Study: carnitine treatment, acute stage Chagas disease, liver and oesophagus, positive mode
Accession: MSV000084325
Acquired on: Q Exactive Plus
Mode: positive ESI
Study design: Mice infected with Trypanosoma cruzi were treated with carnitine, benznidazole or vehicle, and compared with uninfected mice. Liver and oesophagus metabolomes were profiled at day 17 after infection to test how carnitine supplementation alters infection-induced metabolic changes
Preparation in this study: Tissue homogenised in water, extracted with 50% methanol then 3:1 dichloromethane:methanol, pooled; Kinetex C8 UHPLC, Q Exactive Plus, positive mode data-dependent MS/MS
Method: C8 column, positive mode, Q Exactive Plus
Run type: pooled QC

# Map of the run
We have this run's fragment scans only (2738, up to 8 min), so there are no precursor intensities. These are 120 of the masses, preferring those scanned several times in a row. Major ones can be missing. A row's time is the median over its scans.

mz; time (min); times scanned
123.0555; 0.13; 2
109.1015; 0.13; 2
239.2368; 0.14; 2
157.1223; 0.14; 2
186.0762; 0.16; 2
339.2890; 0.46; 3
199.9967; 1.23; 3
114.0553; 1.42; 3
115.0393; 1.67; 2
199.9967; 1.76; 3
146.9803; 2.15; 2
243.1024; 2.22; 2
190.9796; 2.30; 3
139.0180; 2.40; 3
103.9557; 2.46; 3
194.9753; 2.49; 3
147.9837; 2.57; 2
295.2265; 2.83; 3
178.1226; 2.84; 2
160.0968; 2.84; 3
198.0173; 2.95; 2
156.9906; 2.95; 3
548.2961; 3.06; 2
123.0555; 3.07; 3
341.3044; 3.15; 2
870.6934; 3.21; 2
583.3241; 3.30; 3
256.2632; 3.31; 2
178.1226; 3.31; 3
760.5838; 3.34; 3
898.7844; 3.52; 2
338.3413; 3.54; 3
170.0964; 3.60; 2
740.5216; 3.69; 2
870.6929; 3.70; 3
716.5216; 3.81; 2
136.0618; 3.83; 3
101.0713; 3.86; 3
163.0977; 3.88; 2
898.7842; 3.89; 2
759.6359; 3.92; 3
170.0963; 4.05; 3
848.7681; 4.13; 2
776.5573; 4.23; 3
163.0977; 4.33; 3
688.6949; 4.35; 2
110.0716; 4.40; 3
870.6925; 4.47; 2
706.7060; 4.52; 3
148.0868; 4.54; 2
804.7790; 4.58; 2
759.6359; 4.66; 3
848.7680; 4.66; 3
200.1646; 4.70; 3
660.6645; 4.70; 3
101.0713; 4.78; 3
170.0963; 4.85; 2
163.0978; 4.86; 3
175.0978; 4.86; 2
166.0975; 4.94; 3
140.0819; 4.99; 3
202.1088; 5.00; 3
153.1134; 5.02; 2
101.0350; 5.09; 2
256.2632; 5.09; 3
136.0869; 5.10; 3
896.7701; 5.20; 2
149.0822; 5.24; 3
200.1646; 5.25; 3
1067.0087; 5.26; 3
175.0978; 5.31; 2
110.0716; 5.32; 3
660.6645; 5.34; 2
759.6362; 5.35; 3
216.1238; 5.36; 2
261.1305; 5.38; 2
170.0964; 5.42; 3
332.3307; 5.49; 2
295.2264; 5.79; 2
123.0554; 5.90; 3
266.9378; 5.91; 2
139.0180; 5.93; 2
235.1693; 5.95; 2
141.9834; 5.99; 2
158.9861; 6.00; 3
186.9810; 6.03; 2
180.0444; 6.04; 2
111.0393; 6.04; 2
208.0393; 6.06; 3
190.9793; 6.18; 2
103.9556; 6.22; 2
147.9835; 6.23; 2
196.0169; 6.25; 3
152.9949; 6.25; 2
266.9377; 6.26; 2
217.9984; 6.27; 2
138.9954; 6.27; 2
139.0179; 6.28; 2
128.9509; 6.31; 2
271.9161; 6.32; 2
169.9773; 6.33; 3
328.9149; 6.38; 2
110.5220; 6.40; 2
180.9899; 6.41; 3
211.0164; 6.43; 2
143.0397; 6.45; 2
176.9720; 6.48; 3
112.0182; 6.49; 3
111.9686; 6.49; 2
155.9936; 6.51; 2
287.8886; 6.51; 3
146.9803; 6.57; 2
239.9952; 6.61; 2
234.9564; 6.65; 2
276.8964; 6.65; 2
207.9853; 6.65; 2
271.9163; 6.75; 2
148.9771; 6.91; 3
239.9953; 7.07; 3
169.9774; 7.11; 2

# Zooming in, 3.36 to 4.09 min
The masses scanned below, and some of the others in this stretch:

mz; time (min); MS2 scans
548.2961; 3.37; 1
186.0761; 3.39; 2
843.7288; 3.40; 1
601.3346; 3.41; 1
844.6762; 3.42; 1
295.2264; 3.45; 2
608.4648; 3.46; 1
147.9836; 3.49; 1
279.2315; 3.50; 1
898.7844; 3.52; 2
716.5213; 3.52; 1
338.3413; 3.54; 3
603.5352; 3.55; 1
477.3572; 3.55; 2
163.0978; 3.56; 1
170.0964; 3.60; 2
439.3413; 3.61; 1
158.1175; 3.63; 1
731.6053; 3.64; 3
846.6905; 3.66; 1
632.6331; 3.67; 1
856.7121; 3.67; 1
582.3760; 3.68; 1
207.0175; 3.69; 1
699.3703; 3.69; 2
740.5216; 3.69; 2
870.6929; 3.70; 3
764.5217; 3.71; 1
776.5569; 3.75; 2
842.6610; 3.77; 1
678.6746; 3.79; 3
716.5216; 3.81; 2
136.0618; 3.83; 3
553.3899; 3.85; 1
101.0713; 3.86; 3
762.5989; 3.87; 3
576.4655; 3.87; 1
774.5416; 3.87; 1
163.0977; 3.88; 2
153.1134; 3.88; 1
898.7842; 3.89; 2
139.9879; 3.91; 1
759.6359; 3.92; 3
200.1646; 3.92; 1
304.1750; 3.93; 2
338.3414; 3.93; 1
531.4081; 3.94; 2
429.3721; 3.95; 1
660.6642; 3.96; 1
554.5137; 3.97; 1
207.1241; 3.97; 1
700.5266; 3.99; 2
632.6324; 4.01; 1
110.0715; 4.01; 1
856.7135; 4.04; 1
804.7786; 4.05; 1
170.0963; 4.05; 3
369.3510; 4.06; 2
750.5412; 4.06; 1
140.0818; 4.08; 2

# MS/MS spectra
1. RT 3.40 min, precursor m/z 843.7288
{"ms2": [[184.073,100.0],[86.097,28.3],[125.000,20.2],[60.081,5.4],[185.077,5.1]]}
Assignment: Level 3: SM 44:1;O2 | C49H99N2O6P | [M+H]+.
Peak assignments: 184.073: C5H15NO4P+; 125.000: C2H6O4P+; 86.097: C5H12N+; 60.081: C3H10N+

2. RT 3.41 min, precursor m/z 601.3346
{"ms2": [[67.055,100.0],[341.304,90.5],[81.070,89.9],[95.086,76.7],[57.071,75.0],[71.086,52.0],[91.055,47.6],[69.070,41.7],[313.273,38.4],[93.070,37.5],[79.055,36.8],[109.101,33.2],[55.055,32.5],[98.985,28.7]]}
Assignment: Lipid LPI 18:0 (C27H53O12P, [M+H]+); chains and positions are not fixed.
Peak assignments: 109.101: C8H13+; 98.985: H4O4P+; 95.086: C7H11+; 93.070: C7H9+; 91.055: C7H7+; 81.070: C6H9+; 79.055: C6H7+; 71.086: C5H11+; 69.070: C5H9+; 67.055: C5H7+; 57.071: C4H9+; 55.055: C4H7+

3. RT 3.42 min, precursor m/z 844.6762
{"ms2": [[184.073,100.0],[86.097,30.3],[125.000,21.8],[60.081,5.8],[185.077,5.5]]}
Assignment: PC 40:1, C48H94NO8P, [M+H]+; phosphatidylcholine by its class-specific fragments.
Peak assignments: 184.073: C5H15NO4P+; 125.000: C2H6O4P+; 86.097: C5H12N+; 60.081: C3H10N+

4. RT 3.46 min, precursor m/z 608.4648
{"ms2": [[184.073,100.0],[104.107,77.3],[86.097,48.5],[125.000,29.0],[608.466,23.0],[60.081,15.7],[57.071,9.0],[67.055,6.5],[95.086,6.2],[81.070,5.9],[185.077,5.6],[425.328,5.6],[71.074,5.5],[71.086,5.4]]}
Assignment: LPC 24:0, C32H66NO7P, [M+H]+; lysophosphatidylcholine by its class-specific fragments. Branching and the place of the chain on the backbone are not determined.
Peak assignments: 608.466: C32H67NO7P+ (precursor); 184.073: C5H15NO4P+; 125.000: C2H6O4P+; 104.107: C5H14NO+; 95.086: C7H11+; 86.097: C5H12N+; 81.070: C6H9+; 71.086: C5H11+; 67.055: C5H7+; 60.081: C3H10N+; 57.071: C4H9+

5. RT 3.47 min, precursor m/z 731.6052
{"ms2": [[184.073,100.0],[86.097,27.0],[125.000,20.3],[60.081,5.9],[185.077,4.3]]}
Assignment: Fragments are those of a sphingomyelin. Mass fits SM 36:1;O2, C41H83N2O6P, as [M+H]+.
Peak assignments: 184.073: C5H15NO4P+; 125.000: C2H6O4P+; 86.097: C5H12N+; 60.081: C3H10N+

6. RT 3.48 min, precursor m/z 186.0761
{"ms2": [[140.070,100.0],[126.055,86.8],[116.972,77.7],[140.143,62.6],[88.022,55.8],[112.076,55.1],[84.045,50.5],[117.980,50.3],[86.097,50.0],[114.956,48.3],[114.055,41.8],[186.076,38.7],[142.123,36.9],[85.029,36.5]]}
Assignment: Ion formula C8H12NO4+; adduct and structure open.
Peak assignments: 140.070: C7H10NO2+; 126.055: C6H8NO2+; 114.055: C5H8NO2+; 112.076: C6H10NO+; 86.097: C5H12N+; 85.029: C4H5O2+; 84.045: C4H6NO+

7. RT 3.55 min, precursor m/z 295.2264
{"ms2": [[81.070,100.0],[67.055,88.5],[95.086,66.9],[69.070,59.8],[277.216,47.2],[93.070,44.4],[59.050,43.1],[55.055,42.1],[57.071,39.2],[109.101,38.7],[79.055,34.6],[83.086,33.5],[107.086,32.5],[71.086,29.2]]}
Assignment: Ion formula C18H31O3+; adduct and structure open.
Peak assignments: 277.216: C18H29O2+; 109.101: C8H13+; 107.086: C8H11+; 95.086: C7H11+; 93.070: C7H9+; 83.086: C6H11+; 81.070: C6H9+; 79.055: C6H7+; 71.086: C5H11+; 69.070: C5H9+; 67.055: C5H7+; 59.050: C3H7O+; 57.071: C4H9+; 55.055: C4H7+

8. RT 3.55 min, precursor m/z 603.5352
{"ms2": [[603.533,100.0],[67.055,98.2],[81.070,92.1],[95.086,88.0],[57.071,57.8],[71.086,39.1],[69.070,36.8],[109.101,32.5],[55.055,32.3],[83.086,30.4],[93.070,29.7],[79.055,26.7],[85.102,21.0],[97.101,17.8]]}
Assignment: Ion formula C39H71O4+; adduct and structure open. Likely class: Glycerolipids.
Peak assignments: 603.533: C39H71O4+ (precursor); 109.101: C8H13+; 97.101: C7H13+; 95.086: C7H11+; 93.070: C7H9+; 85.102: C6H13+; 83.086: C6H11+; 81.070: C6H9+; 79.055: C6H7+; 71.086: C5H11+; 69.070: C5H9+; 67.055: C5H7+; 57.071: C4H9+; 55.055: C4H7+

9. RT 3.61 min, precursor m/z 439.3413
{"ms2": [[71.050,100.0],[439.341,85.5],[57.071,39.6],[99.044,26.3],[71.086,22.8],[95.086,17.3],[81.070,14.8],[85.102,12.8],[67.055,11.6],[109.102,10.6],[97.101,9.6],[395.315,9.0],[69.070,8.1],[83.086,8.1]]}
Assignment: Ion formula C26H47O5+; adduct and structure open.
Peak assignments: 439.341: C26H47O5+ (precursor); 109.102: C8H13+; 99.044: C5H7O2+; 97.101: C7H13+; 95.086: C7H11+; 85.102: C6H13+; 83.086: C6H11+; 81.070: C6H9+; 71.086: C5H11+; 71.050: C4H7O+; 69.070: C5H9+; 67.055: C5H7+; 57.071: C4H9+

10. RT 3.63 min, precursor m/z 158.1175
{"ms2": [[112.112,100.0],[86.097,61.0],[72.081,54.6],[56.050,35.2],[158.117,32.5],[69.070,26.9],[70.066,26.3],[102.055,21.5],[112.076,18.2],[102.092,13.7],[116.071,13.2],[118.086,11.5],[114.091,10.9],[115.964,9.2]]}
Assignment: Ion C8H16NO2+, likely [M+H]+ of C8H15NO2; structure open.
Structure candidates for C8H15NO2 [M+H]+, most likely first: 0.13 2-(ethenylamino)-4-methylpentanoic acid, C=CNC(CC(C)C)C(=O)O; 0.04 2-methyl-4-(2-methylpropyl)-1,3-oxazolidin-5-one, CC(C)CC1NC(C)OC1=O; 0.83 none of these
Peak assignments: 158.117: C8H16NO2+ (precursor); 118.086: C5H12NO2+; 116.071: C5H10NO2+; 114.091: C6H12NO+; 112.112: C7H14N+; 112.076: C6H10NO+; 102.092: C5H12NO+; 102.055: C4H8NO2+; 86.097: C5H12N+; 72.081: C4H10N+; 70.066: C4H8N+; 69.070: C5H9+; 56.050: C3H6N+

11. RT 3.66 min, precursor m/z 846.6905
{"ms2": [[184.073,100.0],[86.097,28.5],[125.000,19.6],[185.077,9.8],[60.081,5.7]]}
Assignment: Ion C48H97NO8P+, likely [M+H]+ of C48H96NO8P; structure open. Likely class: Glycerophospholipids.
Peak assignments: 184.073: C5H15NO4P+; 125.000: C2H6O4P+; 86.097: C5H12N+; 60.081: C3H10N+

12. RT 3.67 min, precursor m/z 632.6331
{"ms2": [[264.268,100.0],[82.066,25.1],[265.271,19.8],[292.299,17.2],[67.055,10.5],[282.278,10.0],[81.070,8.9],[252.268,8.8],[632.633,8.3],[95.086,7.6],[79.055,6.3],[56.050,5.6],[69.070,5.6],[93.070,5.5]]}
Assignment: ceramide; Cer 18:1;O2/24:0; C42H83NO3; [M+H-H2O]+. Double-bond positions are not determined.
Peak assignments: 632.633: C42H82NO2+ (precursor); 95.086: C7H11+; 93.070: C7H9+; 82.066: C5H8N+; 81.070: C6H9+; 79.055: C6H7+; 69.070: C5H9+; 67.055: C5H7+; 56.050: C3H6N+

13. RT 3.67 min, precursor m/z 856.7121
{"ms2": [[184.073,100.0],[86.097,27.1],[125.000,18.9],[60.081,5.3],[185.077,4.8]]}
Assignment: Level 3: PC O-42:2 | C50H98NO7P | [M+H]+.
Peak assignments: 184.073: C5H15NO4P+; 125.000: C2H6O4P+; 86.097: C5H12N+; 60.081: C3H10N+

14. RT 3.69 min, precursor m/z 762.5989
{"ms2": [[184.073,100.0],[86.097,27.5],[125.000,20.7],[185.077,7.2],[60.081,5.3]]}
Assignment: Fragments are those of a phosphatidylcholine. Mass fits PC 34:0, C42H84NO8P, as [M+H]+.
Peak assignments: 184.073: C5H15NO4P+; 125.000: C2H6O4P+; 86.097: C5H12N+; 60.081: C3H10N+

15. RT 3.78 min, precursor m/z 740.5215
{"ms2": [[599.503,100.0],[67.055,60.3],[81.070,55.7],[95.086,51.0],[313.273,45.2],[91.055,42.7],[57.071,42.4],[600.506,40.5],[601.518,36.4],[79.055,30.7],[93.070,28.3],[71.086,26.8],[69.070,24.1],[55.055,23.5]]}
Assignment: Ion formula C41H75NO8P+; adduct and structure open. Likely class: Glycerophospholipids.
Peak assignments: 95.086: C7H11+; 93.070: C7H9+; 91.055: C7H7+; 81.070: C6H9+; 79.055: C6H7+; 71.086: C5H11+; 69.070: C5H9+; 67.055: C5H7+; 57.071: C4H9+; 55.055: C4H7+

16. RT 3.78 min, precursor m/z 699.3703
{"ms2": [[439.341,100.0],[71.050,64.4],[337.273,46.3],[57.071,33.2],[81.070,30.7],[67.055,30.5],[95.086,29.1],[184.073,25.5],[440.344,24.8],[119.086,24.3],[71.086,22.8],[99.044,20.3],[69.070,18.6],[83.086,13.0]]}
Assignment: Ion formula probably C32H60O14P+. Likely class: Glycerophospholipids.
Peak assignments: 119.086: C9H11+; 99.044: C5H7O2+; 95.086: C7H11+; 83.086: C6H11+; 81.070: C6H9+; 71.086: C5H11+; 71.050: C4H7O+; 69.070: C5H9+; 67.055: C5H7+; 57.071: C4H9+

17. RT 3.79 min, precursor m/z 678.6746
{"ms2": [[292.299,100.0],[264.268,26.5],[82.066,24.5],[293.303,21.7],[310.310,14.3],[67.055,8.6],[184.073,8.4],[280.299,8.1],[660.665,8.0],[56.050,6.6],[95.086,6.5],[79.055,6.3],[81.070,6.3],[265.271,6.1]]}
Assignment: Ion formula C44H88NO3+; adduct and structure open.

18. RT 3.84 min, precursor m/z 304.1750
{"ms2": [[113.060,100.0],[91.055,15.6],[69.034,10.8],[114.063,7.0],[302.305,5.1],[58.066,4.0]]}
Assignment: [M+NH4]+ of C14H22O6, probably C=C(C)C(=O)OCCOCCOCCOC(=O)C(=C)C. Likely class: Carboxylic acids and derivatives.
Structure candidates for C14H22O6 [M+NH4]+, most likely first: 0.75 C=C(C)C(=O)OCCOCCOCCOC(=O)C(=C)C; 0.25 none of these
Peak assignments: 113.060: C6H9O2+ from *CCOC(=O)C(=C)C; 91.055: C7H7+; 69.034: C4H5O+ from *C(=O)C(=C)C

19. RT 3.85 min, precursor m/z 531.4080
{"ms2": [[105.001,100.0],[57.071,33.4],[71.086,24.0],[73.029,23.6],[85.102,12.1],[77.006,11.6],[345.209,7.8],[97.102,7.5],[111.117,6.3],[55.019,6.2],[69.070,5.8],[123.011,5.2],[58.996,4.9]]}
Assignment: Likely CCCCCCCCCCCCOC(=O)CCSCCC(=O)OCCCCCCC(O)CCCCC or a close isomer (C30H58O5S, [M+H]+). Likely class: Carboxylic acids and derivatives.
Peak assignments: 345.209: C18H33O4S+; 123.011: C3H7O3S+; 111.117: C8H15+; 105.001: C3H5O2S+; 97.102: C7H13+; 85.102: C6H13+; 77.006: C2H5OS+; 73.029: C3H5O2+; 71.086: C5H11+; 69.070: C5H9+; 58.996: C2H3S+; 57.071: C4H9+; 55.019: C3H3O+

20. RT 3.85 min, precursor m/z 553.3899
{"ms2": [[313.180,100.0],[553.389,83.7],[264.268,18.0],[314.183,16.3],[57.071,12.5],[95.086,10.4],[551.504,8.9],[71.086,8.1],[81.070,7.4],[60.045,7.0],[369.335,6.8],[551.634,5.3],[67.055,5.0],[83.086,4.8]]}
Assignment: Ion formula probably C30H58NaO5S+. A better scan would help confirm this.

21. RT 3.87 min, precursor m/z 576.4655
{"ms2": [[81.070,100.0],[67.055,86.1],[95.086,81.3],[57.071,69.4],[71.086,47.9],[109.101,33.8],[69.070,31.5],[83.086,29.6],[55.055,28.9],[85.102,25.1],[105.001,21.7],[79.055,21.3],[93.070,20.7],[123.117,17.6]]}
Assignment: Ion C32H66NO5S+, likely [M+NH4]+ of C32H62O5S; structure open.
Peak assignments: 123.117: C9H15+; 109.101: C8H13+; 105.001: C3H5O2S+; 95.086: C7H11+; 93.070: C7H9+; 85.102: C6H13+; 83.086: C6H11+; 81.070: C6H9+; 79.055: C6H7+; 71.086: C5H11+; 69.070: C5H9+; 67.055: C5H7+; 57.071: C4H9+; 55.055: C4H7+

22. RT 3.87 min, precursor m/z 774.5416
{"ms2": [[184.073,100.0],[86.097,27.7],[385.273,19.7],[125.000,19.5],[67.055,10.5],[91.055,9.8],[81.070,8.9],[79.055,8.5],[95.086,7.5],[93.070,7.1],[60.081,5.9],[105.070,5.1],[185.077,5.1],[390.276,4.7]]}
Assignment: Ion formula probably C45H77NO7P+. Likely class: Glycerophospholipids. A better scan would help confirm this.
Peak assignments: 385.273: C18H42O6P+; 184.073: C5H15NO4P+; 125.000: C2H6O4P+; 105.070: C8H9+; 95.086: C7H11+; 93.070: C7H9+; 91.055: C7H7+; 86.097: C5H12N+; 81.070: C6H9+; 79.055: C6H7+; 67.055: C5H7+; 60.081: C3H10N+

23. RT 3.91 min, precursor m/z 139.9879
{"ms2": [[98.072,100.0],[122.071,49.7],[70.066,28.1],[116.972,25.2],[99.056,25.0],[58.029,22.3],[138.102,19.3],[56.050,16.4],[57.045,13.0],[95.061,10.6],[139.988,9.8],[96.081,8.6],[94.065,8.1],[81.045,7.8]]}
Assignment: Unassigned.

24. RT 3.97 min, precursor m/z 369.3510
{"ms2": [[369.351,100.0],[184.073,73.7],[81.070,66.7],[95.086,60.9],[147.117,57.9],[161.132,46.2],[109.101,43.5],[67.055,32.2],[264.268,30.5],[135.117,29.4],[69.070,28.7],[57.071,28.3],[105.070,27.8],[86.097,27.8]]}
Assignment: By mass alone: 147.117 C11H15+, 135.117 C10H15+, 109.101 C8H13+, 105.070 C8H9+, 95.086 C7H11+, 86.097 C5H12N+, 81.070 C6H9+, 69.070 C5H9+, 67.055 C5H7+.

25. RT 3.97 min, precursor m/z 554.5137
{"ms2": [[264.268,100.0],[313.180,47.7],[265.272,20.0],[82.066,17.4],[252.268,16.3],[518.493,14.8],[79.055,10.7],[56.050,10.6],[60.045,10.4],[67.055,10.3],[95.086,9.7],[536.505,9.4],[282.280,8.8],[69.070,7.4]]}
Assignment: Ion formula C34H68NO4+; adduct and structure open.

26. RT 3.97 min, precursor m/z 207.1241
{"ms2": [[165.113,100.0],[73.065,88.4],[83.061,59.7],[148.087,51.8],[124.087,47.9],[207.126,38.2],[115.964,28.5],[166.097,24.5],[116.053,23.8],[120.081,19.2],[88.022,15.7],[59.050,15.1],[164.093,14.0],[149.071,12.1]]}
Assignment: Ion formula probably C10H15N4O+.
Peak assignments: 207.126: C10H15N4O+ (precursor); 166.097: C8H12N3O+; 165.113: C8H13N4+; 149.071: C8H9N2O+; 148.087: C8H10N3+; 124.087: C6H10N3+; 120.081: C8H10N+; 83.061: C4H7N2+; 73.065: C4H9O+; 59.050: C3H7O+

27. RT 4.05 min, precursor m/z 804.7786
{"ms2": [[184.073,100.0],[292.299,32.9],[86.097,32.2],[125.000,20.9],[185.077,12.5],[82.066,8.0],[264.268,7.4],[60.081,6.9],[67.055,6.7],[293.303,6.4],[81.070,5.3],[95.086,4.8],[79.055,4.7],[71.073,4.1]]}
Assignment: By mass alone: 86.097 C5H12N+, 82.066 C5H8N+, 81.070 C6H9+, 67.055 C5H7+.

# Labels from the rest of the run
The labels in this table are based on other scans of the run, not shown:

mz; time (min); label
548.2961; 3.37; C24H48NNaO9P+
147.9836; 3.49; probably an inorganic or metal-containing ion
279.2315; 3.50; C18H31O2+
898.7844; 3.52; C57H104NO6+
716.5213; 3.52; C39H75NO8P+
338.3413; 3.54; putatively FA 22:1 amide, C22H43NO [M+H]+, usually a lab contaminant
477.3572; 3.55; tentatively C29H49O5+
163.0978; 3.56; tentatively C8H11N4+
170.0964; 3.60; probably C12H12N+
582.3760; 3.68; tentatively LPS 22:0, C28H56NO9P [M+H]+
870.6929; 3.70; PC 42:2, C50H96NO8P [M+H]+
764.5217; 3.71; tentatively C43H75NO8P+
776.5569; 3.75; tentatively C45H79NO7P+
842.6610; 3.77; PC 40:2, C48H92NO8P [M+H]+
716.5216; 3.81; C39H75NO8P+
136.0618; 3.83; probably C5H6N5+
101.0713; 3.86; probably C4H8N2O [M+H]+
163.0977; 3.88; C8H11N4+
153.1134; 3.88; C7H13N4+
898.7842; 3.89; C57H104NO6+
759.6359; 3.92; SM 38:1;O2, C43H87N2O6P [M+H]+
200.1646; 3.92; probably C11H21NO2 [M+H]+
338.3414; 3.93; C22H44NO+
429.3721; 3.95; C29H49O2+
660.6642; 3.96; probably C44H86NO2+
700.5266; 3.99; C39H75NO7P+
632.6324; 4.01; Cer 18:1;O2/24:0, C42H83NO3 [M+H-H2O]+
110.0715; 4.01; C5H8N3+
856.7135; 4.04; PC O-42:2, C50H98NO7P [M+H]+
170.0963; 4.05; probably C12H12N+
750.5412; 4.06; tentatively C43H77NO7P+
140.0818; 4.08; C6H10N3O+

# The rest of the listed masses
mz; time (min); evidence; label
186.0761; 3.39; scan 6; C8H12NO4+
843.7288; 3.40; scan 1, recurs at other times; SM 44:1;O2, C49H99N2O6P [M+H]+ (perhaps background, or a peak's tail)
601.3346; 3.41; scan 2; LPI 18:0, C27H53O12P [M+H]+
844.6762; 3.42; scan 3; PC 40:1, C48H94NO8P [M+H]+
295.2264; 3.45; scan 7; C18H31O3+
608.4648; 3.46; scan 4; LPC 24:0, C32H66NO7P [M+H]+
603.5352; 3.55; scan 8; C39H71O4+
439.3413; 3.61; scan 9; C26H47O5+
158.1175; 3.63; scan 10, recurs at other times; probably C8H15NO2 [M+H]+ (perhaps background, or a peak's tail)
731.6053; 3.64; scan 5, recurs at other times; SM 36:1;O2, C41H83N2O6P [M+H]+ (perhaps background, or a peak's tail)
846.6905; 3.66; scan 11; probably C48H96NO8P [M+H]+
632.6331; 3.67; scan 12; Cer 18:1;O2/24:0, C42H83NO3 [M+H-H2O]+
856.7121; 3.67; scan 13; PC O-42:2, C50H98NO7P [M+H]+
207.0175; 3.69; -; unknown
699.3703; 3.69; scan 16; tentatively C32H60O14P+
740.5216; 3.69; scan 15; C41H75NO8P+
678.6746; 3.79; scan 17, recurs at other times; probably C44H88NO3+ (perhaps background, or a peak's tail)
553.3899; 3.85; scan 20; tentatively C30H58NaO5S+
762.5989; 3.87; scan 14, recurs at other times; PC 34:0, C42H84NO8P [M+H]+ (perhaps background, or a peak's tail)
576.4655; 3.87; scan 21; probably C32H62O5S [M+NH4]+
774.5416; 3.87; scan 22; tentatively C45H77NO7P+
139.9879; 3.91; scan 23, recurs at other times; unknown (perhaps background, or a peak's tail)
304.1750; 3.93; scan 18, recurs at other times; likely C=C(C)C(=O)OCCOCCOCCOC(=O)C(=C)C, C14H22O6 [M+NH4]+, usually a lab contaminant (perhaps background, or a peak's tail)
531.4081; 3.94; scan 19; likely CCCCCCCCCCCCOC(=O)CCSCCC(=O)OCCCCCCC(O)CCCCC or an isomer, C30H58O5S [M+H]+, usually a lab contaminant
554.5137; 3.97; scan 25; probably C34H68NO4+
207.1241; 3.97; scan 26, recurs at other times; tentatively C10H15N4O+ (perhaps background, or a peak's tail)
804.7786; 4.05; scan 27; unknown
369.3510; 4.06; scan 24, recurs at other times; unknown (perhaps background, or a peak's tail)